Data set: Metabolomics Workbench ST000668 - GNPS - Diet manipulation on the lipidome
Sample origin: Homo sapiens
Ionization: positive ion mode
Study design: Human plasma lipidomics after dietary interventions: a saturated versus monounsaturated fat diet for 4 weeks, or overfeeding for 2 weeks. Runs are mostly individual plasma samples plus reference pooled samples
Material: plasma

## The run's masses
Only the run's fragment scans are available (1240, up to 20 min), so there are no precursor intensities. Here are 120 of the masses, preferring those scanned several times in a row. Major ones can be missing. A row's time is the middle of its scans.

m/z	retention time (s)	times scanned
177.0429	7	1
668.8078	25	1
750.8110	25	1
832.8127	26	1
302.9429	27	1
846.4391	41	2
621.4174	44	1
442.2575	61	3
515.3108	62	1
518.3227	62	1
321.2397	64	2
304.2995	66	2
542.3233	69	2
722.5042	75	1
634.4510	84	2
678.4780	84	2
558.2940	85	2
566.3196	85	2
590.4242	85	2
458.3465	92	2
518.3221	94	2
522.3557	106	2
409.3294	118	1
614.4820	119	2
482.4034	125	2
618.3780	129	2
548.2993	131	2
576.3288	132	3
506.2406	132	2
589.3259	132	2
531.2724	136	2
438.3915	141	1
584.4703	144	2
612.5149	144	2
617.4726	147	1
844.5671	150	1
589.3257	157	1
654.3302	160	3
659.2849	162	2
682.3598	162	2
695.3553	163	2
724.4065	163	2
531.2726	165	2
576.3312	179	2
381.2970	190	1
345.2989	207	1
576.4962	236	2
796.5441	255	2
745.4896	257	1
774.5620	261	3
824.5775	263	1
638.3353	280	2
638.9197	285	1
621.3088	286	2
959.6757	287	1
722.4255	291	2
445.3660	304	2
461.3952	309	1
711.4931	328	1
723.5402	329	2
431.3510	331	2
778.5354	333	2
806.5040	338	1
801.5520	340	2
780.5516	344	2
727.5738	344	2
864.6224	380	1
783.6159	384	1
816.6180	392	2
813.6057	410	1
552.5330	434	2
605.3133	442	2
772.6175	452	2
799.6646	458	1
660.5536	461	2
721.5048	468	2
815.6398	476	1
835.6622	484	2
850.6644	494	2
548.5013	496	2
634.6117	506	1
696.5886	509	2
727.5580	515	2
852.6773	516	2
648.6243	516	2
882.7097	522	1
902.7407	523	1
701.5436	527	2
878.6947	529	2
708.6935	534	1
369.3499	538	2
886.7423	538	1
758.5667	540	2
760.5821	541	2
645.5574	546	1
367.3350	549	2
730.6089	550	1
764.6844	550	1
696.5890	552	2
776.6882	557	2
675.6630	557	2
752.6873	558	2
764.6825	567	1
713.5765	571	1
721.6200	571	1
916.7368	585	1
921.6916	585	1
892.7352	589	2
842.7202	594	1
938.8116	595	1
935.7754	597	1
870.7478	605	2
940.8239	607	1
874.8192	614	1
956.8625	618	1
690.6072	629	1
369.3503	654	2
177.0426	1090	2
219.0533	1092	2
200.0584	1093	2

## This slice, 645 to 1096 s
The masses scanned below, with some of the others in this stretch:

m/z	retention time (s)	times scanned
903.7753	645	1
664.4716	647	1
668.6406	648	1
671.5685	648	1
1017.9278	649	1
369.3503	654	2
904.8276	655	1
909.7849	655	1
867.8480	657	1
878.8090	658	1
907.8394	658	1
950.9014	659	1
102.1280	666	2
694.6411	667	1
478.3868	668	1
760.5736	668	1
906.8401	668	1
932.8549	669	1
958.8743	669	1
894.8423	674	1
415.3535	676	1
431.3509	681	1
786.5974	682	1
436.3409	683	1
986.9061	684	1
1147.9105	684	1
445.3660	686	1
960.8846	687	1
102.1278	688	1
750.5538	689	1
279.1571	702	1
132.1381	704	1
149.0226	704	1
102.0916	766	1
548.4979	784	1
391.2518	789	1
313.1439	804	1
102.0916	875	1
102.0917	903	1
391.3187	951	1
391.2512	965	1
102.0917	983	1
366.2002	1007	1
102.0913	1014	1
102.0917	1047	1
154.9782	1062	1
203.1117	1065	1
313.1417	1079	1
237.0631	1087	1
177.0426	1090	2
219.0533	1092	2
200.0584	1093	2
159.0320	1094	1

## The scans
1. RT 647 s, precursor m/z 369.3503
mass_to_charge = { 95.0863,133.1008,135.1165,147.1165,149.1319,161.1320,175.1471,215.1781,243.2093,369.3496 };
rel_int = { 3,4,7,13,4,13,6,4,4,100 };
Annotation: The ion is C27H45+. (p = 1.00). Likely class: Steroids and steroid derivatives.
Assigned peaks: 95.0863 = C7H11+; 133.1008 = C10H13+; 135.1165 = C10H15+; 147.1165 = C11H15+; 149.1319 = C11H17+; 161.1320 = C12H17+; 175.1471 = C13H19+; 215.1781 = C16H23+; 243.2093 = C18H27+; 369.3496 = C27H45+ precursor

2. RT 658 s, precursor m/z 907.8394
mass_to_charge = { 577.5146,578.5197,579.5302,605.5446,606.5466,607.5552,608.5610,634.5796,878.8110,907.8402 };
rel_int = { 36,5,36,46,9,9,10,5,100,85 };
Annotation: Tentative composition C56H111N2O6+. (p = 0.55).
Assigned peaks: 579.5302 = C37H71O4+; 608.5610 = C38H74NO4+; 878.8110 = C55H108NO6+; 907.8402 = C56H111N2O6+ precursor

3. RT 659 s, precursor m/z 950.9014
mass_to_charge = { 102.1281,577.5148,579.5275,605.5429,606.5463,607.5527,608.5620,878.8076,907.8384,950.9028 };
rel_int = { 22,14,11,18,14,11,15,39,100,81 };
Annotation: Tentative composition C60H120NO6+. A better scan would help confirm this. Some main peaks are unassigned, so the spectrum may be mixed.

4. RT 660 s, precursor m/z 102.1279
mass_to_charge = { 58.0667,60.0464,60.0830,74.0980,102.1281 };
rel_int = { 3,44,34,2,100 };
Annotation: Tentative composition C6H16N+.

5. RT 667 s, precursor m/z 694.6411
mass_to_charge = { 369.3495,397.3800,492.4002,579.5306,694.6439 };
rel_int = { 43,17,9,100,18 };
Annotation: The ion is C47H84NO2+. A better scan would help confirm this. Some main peaks are unassigned, so the spectrum may be mixed.

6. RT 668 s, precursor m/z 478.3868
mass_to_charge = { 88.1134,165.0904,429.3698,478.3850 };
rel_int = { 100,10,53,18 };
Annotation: Tentative composition C29H52NO4+.

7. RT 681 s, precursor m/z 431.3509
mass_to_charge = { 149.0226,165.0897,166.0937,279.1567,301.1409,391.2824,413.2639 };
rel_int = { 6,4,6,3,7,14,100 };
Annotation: Tentative composition C28H47O3+. A better scan would help confirm this. Some main peaks are unassigned, so the spectrum may be mixed.

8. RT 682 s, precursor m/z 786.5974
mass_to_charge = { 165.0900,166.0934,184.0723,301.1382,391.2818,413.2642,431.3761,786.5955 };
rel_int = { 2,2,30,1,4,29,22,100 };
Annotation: Lipid: PC 36:2 (C44H84NO8P, [M+H]+).
Assigned peaks: 165.0900 = C10H13O2+; 184.0723 = C5H15NO4P+; 301.1382 = C11H26O7P+; 391.2818 = C24H39O4+; 413.2642 = C19H42O7P+; 786.5955 = C44H85NO8P+ precursor

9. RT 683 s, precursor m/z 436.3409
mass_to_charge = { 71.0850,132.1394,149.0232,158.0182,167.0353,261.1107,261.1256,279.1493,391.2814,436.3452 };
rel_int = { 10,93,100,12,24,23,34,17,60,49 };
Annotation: The ion is C26H46NO4+.

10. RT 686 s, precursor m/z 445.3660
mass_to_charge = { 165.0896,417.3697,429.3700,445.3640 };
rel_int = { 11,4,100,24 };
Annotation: The ion is C29H49O3+. A better scan would help confirm this.

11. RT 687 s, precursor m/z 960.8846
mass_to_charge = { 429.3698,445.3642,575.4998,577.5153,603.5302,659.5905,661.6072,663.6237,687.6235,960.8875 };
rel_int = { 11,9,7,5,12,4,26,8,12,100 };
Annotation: Tentative composition C61H118NO6+.
Assigned peaks: 429.3698 = C29H49O2+; 445.3642 = C29H49O3+; 575.4998 = C37H67O4+; 577.5153 = C37H69O4+; 603.5302 = C39H71O4+; 659.5905 = C43H79O4+; 661.6072 = C43H81O4+; 663.6237 = C43H83O4+; 687.6235 = C45H83O4+; 960.8875 = C61H118NO6+ precursor

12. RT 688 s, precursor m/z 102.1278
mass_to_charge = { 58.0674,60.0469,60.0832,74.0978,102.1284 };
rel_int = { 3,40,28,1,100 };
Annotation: Tentative composition C6H16N+.

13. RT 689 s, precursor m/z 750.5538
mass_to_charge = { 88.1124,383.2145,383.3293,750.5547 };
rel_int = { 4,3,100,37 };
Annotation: Formula candidates: C43H76NO9+, score 0.13. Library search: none.

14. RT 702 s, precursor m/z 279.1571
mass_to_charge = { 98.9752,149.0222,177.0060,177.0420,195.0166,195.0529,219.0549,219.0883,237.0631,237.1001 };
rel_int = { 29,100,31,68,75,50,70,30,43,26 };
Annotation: C16H23O4+; most likely C16H22O4 as [M+H]+. No structure assigned. Some main peaks are unassigned, so the spectrum may be mixed.

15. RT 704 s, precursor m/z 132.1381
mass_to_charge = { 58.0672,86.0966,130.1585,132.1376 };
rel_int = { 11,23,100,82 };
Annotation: The ion is C7H18NO+. A better scan would help confirm this. Some main peaks are unassigned, so the spectrum may be mixed.

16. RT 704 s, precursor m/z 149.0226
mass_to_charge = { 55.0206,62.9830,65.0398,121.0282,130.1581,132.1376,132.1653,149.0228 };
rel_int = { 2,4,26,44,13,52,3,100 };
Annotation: Tentative composition C8H5O3+. May be an in-source fragment.

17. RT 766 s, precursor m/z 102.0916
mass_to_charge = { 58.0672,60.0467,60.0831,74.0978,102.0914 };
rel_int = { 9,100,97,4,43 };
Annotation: Tentative composition C5H12NO+.

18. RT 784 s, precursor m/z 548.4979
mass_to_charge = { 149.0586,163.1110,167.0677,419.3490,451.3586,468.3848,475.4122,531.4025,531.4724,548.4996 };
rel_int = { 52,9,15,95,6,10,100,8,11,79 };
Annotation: Likely Irganox 1076, CCCCCCCCCCCCCCCCCCOC(=O)CCc1cc(C(C)(C)C)c(O)c(C(C)(C)C)c1 or a close isomer (C35H62O3, [M+NH4]+). (p = 0.77). Likely class: Fatty Acyls.
Assigned peaks: 149.0586 = C9H9O2+; 163.1110 = C11H15O+; 419.3490 = C27H47O3+; 475.4122 = C31H55O3+; 531.4724 = C35H63O3+; 548.4996 = C35H66NO3+ precursor

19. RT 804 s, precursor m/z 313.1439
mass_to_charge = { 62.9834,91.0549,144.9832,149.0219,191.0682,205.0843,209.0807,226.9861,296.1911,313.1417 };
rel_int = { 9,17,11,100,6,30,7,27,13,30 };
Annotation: Likely Benzyl butyl phthalate, CCCCOC(=O)c1ccccc1C(=O)OCc1ccccc1 or a close isomer (C19H20O4, [M+H]+). (p = 0.76). Likely class: Benzene and substituted derivatives.
Chance of each structure for C19H20O4 [M+H]+: 42% Benzyl butyl phthalate, CCCCOC(=O)c1ccccc1C(=O)OCc1ccccc1; 58% something else
Assigned peaks: 91.0549 = C7H7+; 149.0219 = C8H5O3+; 205.0843 = C12H13O3+; 209.0807 = C11H13O4+; 313.1417 = C19H21O4+ precursor

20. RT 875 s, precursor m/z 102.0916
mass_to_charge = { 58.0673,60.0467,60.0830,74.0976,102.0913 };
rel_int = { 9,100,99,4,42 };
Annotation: Tentative composition C5H12NO+.

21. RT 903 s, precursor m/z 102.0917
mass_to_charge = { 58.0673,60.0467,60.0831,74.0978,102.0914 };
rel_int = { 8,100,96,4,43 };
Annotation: Tentative composition C5H12NO+.

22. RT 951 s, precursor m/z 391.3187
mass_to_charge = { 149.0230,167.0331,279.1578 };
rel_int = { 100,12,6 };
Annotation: Tentative composition C25H43O3+. This spectrum alone may not be enough to confirm it.

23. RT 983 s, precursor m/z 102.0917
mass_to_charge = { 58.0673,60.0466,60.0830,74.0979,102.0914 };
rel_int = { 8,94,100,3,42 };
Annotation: Tentative composition C5H12NO+.

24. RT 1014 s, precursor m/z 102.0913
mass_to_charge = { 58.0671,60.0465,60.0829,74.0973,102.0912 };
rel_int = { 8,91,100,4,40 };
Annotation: Tentative composition C5H12NO+.

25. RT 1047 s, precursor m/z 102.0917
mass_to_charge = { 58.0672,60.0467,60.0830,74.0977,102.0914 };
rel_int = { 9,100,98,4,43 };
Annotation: Tentative composition C5H12NO+.

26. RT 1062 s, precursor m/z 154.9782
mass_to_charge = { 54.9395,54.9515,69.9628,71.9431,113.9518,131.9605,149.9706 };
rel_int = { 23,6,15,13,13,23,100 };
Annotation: Reads as inorganic or metal-containing ion. (p = 0.80)

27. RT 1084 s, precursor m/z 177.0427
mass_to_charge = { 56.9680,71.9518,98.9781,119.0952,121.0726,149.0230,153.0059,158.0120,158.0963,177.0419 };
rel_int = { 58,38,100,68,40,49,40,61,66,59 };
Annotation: No confident formula. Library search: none.

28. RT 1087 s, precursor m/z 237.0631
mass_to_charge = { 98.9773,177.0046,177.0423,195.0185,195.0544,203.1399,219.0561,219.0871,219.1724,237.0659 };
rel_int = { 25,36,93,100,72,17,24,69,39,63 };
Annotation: Reads as metal adduct ion. (p = 0.68)

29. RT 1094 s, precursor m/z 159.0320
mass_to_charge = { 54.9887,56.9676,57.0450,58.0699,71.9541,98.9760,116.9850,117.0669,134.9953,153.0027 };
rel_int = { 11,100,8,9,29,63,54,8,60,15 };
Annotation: Reads as inorganic or metal-containing ion. (p = 0.80)

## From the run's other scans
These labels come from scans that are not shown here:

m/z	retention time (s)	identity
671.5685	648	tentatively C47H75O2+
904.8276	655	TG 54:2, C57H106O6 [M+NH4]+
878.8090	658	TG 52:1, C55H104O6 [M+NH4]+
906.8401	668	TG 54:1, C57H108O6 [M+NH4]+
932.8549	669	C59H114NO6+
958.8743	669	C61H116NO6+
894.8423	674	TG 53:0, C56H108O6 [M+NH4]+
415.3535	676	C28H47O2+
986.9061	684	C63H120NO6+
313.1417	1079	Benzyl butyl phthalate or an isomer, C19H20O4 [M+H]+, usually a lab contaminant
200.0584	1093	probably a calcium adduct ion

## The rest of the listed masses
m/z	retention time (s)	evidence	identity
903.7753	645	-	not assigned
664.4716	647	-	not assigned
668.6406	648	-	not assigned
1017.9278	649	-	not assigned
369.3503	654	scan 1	C27H45+
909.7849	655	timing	probably [M+Na]+ of the molecule that gives 904.8276 (TG 54:2)
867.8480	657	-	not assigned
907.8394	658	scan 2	tentatively C56H111N2O6+
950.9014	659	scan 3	tentatively C60H120NO6+ (the spectrum may be mixed)
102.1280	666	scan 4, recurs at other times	tentatively C6H16N+ (perhaps background, or a peak's tail)
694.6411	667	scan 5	probably C47H84NO2+ (the spectrum may be mixed)
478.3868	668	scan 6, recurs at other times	tentatively C29H52NO4+ (perhaps background, or a peak's tail)
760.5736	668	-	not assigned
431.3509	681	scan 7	tentatively C28H47O3+ (the spectrum may be mixed)
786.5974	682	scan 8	PC 36:2, C44H84NO8P [M+H]+
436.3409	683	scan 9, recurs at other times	probably C26H46NO4+ (perhaps background, or a peak's tail)
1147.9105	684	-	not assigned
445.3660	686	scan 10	probably C29H49O3+
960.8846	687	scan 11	tentatively C61H118NO6+
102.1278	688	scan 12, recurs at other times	tentatively C6H16N+ (perhaps background, or a peak's tail)
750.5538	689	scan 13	not assigned
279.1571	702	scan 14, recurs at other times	probably C16H22O4 [M+H]+ (the spectrum may be mixed) (perhaps background, or a peak's tail)
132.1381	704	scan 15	probably C7H18NO+ (the spectrum may be mixed)
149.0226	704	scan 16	tentatively C8H5O3+
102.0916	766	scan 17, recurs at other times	tentatively C5H12NO+ (perhaps background, or a peak's tail)
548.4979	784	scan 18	likely Irganox 1076 or an isomer, C35H62O3 [M+NH4]+, usually a lab contaminant
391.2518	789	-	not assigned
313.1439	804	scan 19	likely Benzyl butyl phthalate or an isomer, C19H20O4 [M+H]+, usually a lab contaminant
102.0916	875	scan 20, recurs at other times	tentatively C5H12NO+ (perhaps background, or a peak's tail)
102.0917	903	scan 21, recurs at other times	tentatively C5H12NO+ (perhaps background, or a peak's tail)
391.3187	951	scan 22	tentatively C25H43O3+
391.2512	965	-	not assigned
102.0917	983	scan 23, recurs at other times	tentatively C5H12NO+ (perhaps background, or a peak's tail)
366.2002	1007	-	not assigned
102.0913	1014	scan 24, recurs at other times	tentatively C5H12NO+ (perhaps background, or a peak's tail)
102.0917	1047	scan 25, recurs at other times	tentatively C5H12NO+ (perhaps background, or a peak's tail)
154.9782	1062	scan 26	probably an inorganic or metal-containing ion
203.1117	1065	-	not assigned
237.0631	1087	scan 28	probably a metal adduct ion
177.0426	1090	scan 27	not assigned
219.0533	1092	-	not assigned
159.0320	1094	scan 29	probably an inorganic or metal-containing ion

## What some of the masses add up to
- At 655 s, 2 masses probably come from one molecule, TG 54:2 (C57H106O6): 904.8276 [M+NH4]+ and 909.7849 [M+Na]+.